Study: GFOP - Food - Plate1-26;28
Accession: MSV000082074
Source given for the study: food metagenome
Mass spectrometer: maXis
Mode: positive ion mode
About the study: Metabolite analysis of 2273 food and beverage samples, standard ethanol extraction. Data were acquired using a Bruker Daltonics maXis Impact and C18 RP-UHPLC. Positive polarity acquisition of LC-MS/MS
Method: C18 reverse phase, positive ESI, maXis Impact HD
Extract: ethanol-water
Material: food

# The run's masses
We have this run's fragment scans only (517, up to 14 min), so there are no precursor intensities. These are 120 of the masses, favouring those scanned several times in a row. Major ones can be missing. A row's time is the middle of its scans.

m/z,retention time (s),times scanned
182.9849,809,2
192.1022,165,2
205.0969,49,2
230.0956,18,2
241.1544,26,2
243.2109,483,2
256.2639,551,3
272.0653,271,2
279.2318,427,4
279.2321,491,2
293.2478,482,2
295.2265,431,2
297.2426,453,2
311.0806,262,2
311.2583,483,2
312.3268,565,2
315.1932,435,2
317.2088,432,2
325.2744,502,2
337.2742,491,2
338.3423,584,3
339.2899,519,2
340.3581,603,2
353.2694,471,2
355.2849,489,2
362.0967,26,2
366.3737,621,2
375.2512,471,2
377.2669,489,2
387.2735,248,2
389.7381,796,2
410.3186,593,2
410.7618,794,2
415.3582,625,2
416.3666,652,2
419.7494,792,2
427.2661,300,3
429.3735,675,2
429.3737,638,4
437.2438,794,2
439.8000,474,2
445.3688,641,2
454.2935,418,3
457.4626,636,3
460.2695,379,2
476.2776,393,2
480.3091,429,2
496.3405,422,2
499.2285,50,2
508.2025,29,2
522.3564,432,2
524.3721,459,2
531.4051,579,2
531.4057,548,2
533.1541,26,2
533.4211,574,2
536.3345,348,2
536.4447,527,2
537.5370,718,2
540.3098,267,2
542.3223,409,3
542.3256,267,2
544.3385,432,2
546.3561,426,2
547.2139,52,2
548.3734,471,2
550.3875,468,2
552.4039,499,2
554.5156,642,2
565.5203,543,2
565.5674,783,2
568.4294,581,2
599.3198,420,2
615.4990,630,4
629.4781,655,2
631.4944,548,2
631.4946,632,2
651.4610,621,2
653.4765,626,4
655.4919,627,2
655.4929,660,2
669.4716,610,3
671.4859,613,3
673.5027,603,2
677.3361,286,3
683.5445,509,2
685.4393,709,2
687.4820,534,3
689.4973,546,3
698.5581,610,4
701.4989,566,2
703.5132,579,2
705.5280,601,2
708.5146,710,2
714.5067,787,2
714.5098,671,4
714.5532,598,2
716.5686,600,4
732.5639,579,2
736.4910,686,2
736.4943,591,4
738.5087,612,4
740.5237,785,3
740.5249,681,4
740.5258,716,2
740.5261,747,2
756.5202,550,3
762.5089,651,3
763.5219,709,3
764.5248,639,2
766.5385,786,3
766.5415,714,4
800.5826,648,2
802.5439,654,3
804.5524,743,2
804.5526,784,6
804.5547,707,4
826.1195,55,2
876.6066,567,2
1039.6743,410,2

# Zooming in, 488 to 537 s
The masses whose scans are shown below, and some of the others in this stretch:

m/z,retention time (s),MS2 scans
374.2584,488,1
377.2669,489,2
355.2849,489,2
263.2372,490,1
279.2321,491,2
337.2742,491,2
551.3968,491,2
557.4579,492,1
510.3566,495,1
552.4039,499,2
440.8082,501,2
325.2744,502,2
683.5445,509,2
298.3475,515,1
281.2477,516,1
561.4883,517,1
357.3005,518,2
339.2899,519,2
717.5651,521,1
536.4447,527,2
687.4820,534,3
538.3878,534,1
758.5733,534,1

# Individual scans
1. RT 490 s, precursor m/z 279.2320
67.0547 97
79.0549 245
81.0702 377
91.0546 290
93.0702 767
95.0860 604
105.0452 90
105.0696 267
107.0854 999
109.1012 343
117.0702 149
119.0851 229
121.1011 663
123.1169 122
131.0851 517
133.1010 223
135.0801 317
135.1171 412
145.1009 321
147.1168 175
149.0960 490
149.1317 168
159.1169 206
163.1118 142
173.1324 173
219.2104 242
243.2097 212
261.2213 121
Ion formula C18H31O2+; adduct and structure open.
Peak assignments:
m/z 67.0547 C5H7+
m/z 79.0549 C6H7+
m/z 81.0702 C6H9+
m/z 91.0546 C7H7+
m/z 93.0702 C7H9+
m/z 95.0860 C7H11+
m/z 105.0696 C8H9+
m/z 107.0854 C8H11+
m/z 109.1012 C8H13+
m/z 117.0702 C9H9+
m/z 119.0851 C9H11+
m/z 121.1011 C9H13+
m/z 123.1169 C9H15+
m/z 131.0851 C10H11+
m/z 133.1010 C10H13+
m/z 135.0801 C9H11O+
m/z 135.1171 C10H15+
m/z 145.1009 C11H13+
m/z 147.1168 C11H15+
m/z 149.0960 C10H13O+
m/z 149.1317 C11H17+
m/z 163.1118 C11H15O+
m/z 219.2104 C16H27+
m/z 243.2097 C18H27+
m/z 261.2213 C18H29O+

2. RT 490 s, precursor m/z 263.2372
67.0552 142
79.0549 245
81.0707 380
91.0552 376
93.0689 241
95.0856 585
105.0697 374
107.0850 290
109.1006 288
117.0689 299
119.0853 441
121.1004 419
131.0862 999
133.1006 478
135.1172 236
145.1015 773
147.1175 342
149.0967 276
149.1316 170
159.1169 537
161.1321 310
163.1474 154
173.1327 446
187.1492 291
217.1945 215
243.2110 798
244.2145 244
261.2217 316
Ion formula C18H31O+; adduct and structure open.
Peak assignments:
m/z 67.0552 C5H7+
m/z 79.0549 C6H7+
m/z 81.0707 C6H9+
m/z 93.0689 C7H9+
m/z 95.0856 C7H11+
m/z 105.0697 C8H9+
m/z 107.0850 C8H11+
m/z 109.1006 C8H13+
m/z 117.0689 C9H9+
m/z 119.0853 C9H11+
m/z 121.1004 C9H13+
m/z 131.0862 C10H11+
m/z 133.1006 C10H13+
m/z 135.1172 C10H15+
m/z 147.1175 C11H15+
m/z 149.0967 C10H13O+
m/z 149.1316 C11H17+
m/z 161.1321 C12H17+
m/z 163.1474 C12H19+
m/z 217.1945 C16H25+

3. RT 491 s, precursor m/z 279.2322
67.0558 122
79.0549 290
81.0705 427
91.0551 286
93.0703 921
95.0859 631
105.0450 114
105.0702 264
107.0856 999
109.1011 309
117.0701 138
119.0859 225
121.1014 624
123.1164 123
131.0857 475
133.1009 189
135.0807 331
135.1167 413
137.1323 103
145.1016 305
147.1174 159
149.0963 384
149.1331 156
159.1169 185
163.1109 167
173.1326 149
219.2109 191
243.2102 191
Ion formula C18H31O2+; adduct and structure open.
Peak assignments:
m/z 79.0549 C6H7+
m/z 81.0705 C6H9+
m/z 91.0551 C7H7+
m/z 93.0703 C7H9+
m/z 95.0859 C7H11+
m/z 105.0702 C8H9+
m/z 107.0856 C8H11+
m/z 109.1011 C8H13+
m/z 117.0701 C9H9+
m/z 119.0859 C9H11+
m/z 121.1014 C9H13+
m/z 123.1164 C9H15+
m/z 131.0857 C10H11+
m/z 133.1009 C10H13+
m/z 135.0807 C9H11O+
m/z 135.1167 C10H15+
m/z 137.1323 C10H17+
m/z 145.1016 C11H13+
m/z 147.1174 C11H15+
m/z 149.0963 C10H13O+
m/z 149.1331 C11H17+
m/z 163.1109 C11H15O+
m/z 219.2109 C16H27+
m/z 243.2102 C18H27+

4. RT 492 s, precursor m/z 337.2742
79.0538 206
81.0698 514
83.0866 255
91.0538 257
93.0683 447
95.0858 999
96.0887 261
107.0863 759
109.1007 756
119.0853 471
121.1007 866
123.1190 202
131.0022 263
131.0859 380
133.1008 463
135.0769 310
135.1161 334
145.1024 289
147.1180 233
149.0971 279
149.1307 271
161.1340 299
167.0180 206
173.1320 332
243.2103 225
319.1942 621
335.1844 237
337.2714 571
Ion formula C21H37O3+; adduct and structure open.
Peak assignments:
m/z 79.0538 C6H7+
m/z 81.0698 C6H9+
m/z 91.0538 C7H7+
m/z 95.0858 C7H11+
m/z 107.0863 C8H11+
m/z 109.1007 C8H13+
m/z 119.0853 C9H11+
m/z 121.1007 C9H13+
m/z 131.0859 C10H11+
m/z 133.1008 C10H13+
m/z 135.1161 C10H15+
m/z 173.1320 C13H17+
m/z 243.2103 C18H27+
m/z 337.2714 C21H37O3+ precursor

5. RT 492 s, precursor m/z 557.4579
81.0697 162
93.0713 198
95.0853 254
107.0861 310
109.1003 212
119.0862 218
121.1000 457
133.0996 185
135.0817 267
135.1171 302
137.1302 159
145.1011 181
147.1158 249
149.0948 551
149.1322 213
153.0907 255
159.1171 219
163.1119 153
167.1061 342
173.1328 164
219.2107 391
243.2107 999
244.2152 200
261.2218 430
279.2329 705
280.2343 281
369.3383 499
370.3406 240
Best ion formula, uncertain: C36H61O4+.
Peak assignments:
m/z 81.0697 C6H9+
m/z 95.0853 C7H11+
m/z 107.0861 C8H11+
m/z 109.1003 C8H13+
m/z 119.0862 C9H11+
m/z 135.1171 C10H15+
m/z 145.1011 C11H13+
m/z 147.1158 C11H15+
m/z 149.1322 C11H17+
m/z 153.0907 C9H13O2+
m/z 159.1171 C12H15+
m/z 163.1119 C11H15O+
m/z 167.1061 C10H15O2+
m/z 173.1328 C13H17+
m/z 219.2107 C16H27+
m/z 243.2107 C18H27+
m/z 261.2218 C18H29O+
m/z 279.2329 C18H31O2+

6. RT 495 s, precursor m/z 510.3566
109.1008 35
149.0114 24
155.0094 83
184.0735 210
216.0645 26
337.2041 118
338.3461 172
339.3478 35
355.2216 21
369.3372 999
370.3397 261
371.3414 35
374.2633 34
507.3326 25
Ion formula C25H53NO7P+; adduct and structure open. Likely class: Glycerophospholipids.
Peak assignments:
m/z 155.0094 C3H8O5P+
m/z 184.0735 C5H15NO4P+
m/z 369.3372 C23H45O3+

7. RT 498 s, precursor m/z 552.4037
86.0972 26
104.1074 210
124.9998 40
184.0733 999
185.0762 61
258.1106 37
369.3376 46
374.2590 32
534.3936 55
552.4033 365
Fragments are those of a lysophosphatidylcholine. Mass fits LPC 20:0, C28H58NO7P, as [M+H]+.
Peak assignments:
m/z 104.1074 C5H14NO+
m/z 124.9998 C2H6O4P+
m/z 184.0733 C5H15NO4P+
m/z 369.3376 C23H45O3+
m/z 534.3936 C28H57NO6P+
m/z 552.4033 C28H59NO7P+ precursor

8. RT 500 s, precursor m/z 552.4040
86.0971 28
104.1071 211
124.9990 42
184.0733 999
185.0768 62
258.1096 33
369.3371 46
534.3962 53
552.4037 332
LPC 20:0, C28H58NO7P, [M+H]+; lysophosphatidylcholine by its class-specific fragments.
Peak assignments:
m/z 104.1071 C5H14NO+
m/z 124.9990 C2H6O4P+
m/z 184.0733 C5H15NO4P+
m/z 369.3371 C23H45O3+
m/z 552.4037 C28H59NO7P+ precursor

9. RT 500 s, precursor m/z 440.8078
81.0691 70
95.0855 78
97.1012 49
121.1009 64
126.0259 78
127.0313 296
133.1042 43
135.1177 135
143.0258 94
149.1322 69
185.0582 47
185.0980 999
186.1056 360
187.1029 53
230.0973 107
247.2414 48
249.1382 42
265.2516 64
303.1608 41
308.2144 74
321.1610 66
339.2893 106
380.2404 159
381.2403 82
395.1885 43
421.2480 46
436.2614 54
Low-mass fragments fit 149.1322 C11H17+, 121.1009 C9H13+, 95.0855 C7H11+, 81.0691 C6H9+.

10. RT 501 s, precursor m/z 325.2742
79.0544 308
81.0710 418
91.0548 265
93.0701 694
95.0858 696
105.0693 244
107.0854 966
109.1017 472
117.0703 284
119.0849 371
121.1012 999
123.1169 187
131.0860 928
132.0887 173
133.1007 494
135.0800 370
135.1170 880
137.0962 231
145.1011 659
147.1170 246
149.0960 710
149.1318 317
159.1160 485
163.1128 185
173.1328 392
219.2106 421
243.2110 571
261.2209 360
Ion C20H37O3+, likely [M+H]+ of C20H36O3; structure open.
Peak assignments:
m/z 79.0544 C6H7+
m/z 91.0548 C7H7+
m/z 93.0701 C7H9+
m/z 95.0858 C7H11+
m/z 105.0693 C8H9+
m/z 107.0854 C8H11+
m/z 109.1017 C8H13+
m/z 117.0703 C9H9+
m/z 119.0849 C9H11+
m/z 121.1012 C9H13+
m/z 123.1169 C9H15+
m/z 131.0860 C10H11+
m/z 133.1007 C10H13+
m/z 135.0800 C9H11O+
m/z 135.1170 C10H15+
m/z 137.0962 C9H13O+
m/z 145.1011 C11H13+
m/z 147.1170 C11H15+
m/z 149.0960 C10H13O+
m/z 149.1318 C11H17+
m/z 159.1160 C12H15+
m/z 173.1328 C13H17+
m/z 219.2106 C16H27+
m/z 243.2110 C18H27+
m/z 261.2209 C18H29O+

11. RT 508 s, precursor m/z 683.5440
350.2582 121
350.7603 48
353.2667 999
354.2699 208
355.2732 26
Ion formula C38H76NaO8+; adduct and structure open.
Peak assignments:
m/z 353.2667 C19H38NaO4+

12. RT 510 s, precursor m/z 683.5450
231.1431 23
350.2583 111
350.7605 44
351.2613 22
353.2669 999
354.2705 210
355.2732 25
Ion formula C38H76NaO8+; adduct and structure open.

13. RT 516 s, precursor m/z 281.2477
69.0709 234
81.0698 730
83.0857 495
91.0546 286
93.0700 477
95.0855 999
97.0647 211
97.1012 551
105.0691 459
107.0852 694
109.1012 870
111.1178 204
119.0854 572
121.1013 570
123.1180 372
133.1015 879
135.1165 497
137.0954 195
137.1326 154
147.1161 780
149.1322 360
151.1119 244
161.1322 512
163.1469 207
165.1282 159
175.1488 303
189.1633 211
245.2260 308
Ion formula C18H33O2+; adduct and structure open. Likely class: Fatty Acyls.
Peak assignments:
m/z 81.0698 C6H9+
m/z 83.0857 C6H11+
m/z 91.0546 C7H7+
m/z 93.0700 C7H9+
m/z 95.0855 C7H11+
m/z 97.0647 C6H9O+
m/z 97.1012 C7H13+
m/z 105.0691 C8H9+
m/z 107.0852 C8H11+
m/z 109.1012 C8H13+
m/z 111.1178 C8H15+
m/z 119.0854 C9H11+
m/z 121.1013 C9H13+
m/z 133.1015 C10H13+
m/z 135.1165 C10H15+
m/z 137.0954 C9H13O+
m/z 137.1326 C10H17+
m/z 147.1161 C11H15+
m/z 149.1322 C11H17+
m/z 151.1119 C10H15O+
m/z 165.1282 C11H17O+
m/z 245.2260 C18H29+

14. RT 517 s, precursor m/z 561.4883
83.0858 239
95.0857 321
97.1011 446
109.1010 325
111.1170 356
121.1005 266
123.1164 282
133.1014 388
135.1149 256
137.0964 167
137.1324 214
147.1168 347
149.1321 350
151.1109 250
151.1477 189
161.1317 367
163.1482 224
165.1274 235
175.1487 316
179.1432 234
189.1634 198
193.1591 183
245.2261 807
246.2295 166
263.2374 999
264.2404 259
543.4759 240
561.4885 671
Ion formula C36H65O4+; adduct and structure open.
Peak assignments:
m/z 83.0858 C6H11+
m/z 95.0857 C7H11+
m/z 97.1011 C7H13+
m/z 109.1010 C8H13+
m/z 111.1170 C8H15+
m/z 121.1005 C9H13+
m/z 123.1164 C9H15+
m/z 133.1014 C10H13+
m/z 137.0964 C9H13O+
m/z 137.1324 C10H17+
m/z 147.1168 C11H15+
m/z 149.1321 C11H17+
m/z 151.1109 C10H15O+
m/z 151.1477 C11H19+
m/z 161.1317 C12H17+
m/z 163.1482 C12H19+
m/z 165.1274 C11H17O+
m/z 175.1487 C13H19+
m/z 179.1432 C12H19O+
m/z 189.1634 C14H21+
m/z 193.1591 C13H21O+
m/z 245.2261 C18H29+
m/z 263.2374 C18H31O+
m/z 543.4759 C36H63O3+
m/z 561.4885 C36H65O4+ precursor

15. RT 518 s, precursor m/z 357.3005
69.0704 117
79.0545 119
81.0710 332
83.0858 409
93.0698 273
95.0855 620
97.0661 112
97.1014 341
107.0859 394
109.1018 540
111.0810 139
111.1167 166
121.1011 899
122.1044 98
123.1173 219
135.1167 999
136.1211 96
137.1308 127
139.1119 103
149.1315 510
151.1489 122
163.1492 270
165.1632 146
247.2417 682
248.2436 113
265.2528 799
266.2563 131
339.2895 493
[M+H]+ of MG 18:1, C21H40O4; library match, given at the level the spectrum supports. Compound class: monoacylglycerol.
Peak assignments:
m/z 83.0858 C6H11+
m/z 93.0698 C7H9+
m/z 95.0855 C7H11+
m/z 97.1014 C7H13+
m/z 107.0859 C8H11+
m/z 109.1018 C8H13+
m/z 111.0810 C7H11O+
m/z 111.1167 C8H15+
m/z 121.1011 C9H13+
m/z 123.1173 C9H15+
m/z 135.1167 C10H15+
m/z 139.1119 C9H15O+
m/z 149.1315 C11H17+
m/z 151.1489 C11H19+
m/z 165.1632 C12H21+
m/z 247.2417 C18H31+
m/z 265.2528 C18H33O+
m/z 339.2895 C21H39O3+

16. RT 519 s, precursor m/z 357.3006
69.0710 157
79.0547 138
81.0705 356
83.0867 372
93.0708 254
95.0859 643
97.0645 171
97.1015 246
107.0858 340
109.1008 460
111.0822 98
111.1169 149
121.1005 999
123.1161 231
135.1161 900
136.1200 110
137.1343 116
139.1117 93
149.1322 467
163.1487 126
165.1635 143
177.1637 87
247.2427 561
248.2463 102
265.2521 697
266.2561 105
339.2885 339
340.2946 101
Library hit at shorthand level: MG 18:1 | C21H40O4 | [M+H]+.
Peak assignments:
m/z 81.0705 C6H9+
m/z 95.0859 C7H11+
m/z 97.0645 C6H9O+
m/z 97.1015 C7H13+
m/z 107.0858 C8H11+
m/z 109.1008 C8H13+
m/z 111.1169 C8H15+
m/z 121.1005 C9H13+
m/z 123.1161 C9H15+
m/z 135.1161 C10H15+
m/z 139.1117 C9H15O+
m/z 149.1322 C11H17+
m/z 163.1487 C12H19+
m/z 165.1635 C12H21+
m/z 177.1637 C13H21+
m/z 247.2427 C18H31+
m/z 265.2521 C18H33O+
m/z 339.2885 C21H39O3+

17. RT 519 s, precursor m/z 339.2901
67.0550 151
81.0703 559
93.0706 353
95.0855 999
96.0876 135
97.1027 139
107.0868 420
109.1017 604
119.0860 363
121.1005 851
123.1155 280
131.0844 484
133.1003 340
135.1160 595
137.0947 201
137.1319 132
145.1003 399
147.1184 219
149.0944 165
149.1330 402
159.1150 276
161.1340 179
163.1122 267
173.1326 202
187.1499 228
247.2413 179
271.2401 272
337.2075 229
Comes out with scan 15, and the two masses fit one molecule, C21H40O4, as [M+H]+ there and [M+H-H2O]+ here. So this ion is probably C21H39O3+.
Peak assignments:
m/z 67.0550 C5H7+
m/z 81.0703 C6H9+
m/z 93.0706 C7H9+
m/z 95.0855 C7H11+
m/z 109.1017 C8H13+
m/z 119.0860 C9H11+
m/z 121.1005 C9H13+
m/z 133.1003 C10H13+
m/z 135.1160 C10H15+
m/z 137.1319 C10H17+
m/z 145.1003 C11H13+
m/z 149.1330 C11H17+
m/z 163.1122 C11H15O+
m/z 173.1326 C13H17+
m/z 247.2413 C18H31+

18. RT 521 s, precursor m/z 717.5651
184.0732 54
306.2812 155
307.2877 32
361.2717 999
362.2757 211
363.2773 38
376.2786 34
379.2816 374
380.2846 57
Best ion formula, uncertain: C42H78NaO7+. Another ion of the same compound would help confirm this.
Peak assignments:
m/z 361.2717 C21H38NaO3+
m/z 379.2816 C21H40NaO4+

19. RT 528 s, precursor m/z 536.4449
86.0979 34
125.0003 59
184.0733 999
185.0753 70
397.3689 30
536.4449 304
Best ion formula, uncertain: C29H63NO5P+.
Peak assignments:
m/z 125.0003 C2H6O4P+
m/z 184.0733 C5H15NO4P+
m/z 536.4449 C29H63NO5P+ precursor
Chance of each structure for C29H62NO5P [M+H]+:
8% CCCCCCCCCCCCCCCCCCCCCC(CO)COP(=O)([O-])OCC[N+](C)(C)C (in silico)
6% CCCCCCCCCCCCCCCCCCCCCCC(O)COP(=O)([O-])OCC[N+](C)(C)C (in silico)
86% none of these

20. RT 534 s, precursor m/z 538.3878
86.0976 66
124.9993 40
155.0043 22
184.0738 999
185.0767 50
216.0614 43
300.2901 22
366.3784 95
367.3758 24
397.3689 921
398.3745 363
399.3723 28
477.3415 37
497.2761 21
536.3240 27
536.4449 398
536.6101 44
Ion formula C27H57NO7P+; adduct and structure open.
Peak assignments:
m/z 184.0738 C5H15NO4P+
m/z 397.3689 C25H49O3+

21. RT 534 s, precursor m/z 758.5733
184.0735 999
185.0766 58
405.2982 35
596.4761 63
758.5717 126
Fragments are those of a phosphatidylcholine. Mass fits PC 34:2, C42H80NO8P, as [M+H]+. Only the total of carbons and double bonds is known.
Peak assignments:
m/z 184.0735 C5H15NO4P+
m/z 758.5717 C42H81NO8P+ precursor

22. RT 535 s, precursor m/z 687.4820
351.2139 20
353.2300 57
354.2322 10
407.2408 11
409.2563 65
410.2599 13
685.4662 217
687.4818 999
Best ion formula, uncertain: C39H68NaO8+.

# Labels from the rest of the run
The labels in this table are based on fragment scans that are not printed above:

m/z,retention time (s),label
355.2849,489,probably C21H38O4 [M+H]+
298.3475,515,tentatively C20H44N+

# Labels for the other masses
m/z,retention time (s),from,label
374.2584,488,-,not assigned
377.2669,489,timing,probably [M+Na]+ of the molecule that gives 355.2849 (C21H38O4)
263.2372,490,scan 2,C18H31O+
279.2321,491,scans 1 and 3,C18H31O2+
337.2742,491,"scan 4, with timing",probably [M+H-H2O]+ of the molecule that gives 355.2849 (C21H38O4)
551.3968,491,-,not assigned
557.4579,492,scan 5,tentatively C36H61O4+
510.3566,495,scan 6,C25H53NO7P+
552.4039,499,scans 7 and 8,"LPC 20:0, C28H58NO7P [M+H]+"
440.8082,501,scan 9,not assigned
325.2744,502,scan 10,probably C20H36O3 [M+H]+
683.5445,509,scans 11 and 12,C38H76NaO8+
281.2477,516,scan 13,C18H33O2+
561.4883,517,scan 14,C36H65O4+
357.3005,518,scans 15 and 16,"putatively MG 18:1, C21H40O4 [M+H]+"
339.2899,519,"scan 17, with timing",probably [M+H-H2O]+ of the molecule that gives 357.3005 (putatively MG 18:1)
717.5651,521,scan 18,tentatively C42H78NaO7+
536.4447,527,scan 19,tentatively C29H63NO5P+
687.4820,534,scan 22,tentatively C39H68NaO8+
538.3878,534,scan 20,C27H57NO7P+
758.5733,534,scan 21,"PC 34:2, C42H80NO8P [M+H]+"

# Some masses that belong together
- At 489 s, 3 masses probably come from one molecule, C21H38O4: 355.2849 [M+H]+, 377.2669 [M+Na]+ and 337.2742 [M+H-H2O]+.
- At 518 s, 2 masses probably come from one molecule, putatively MG 18:1 (C21H40O4): 357.3005 [M+H]+ and 339.2899 [M+H-H2O]+.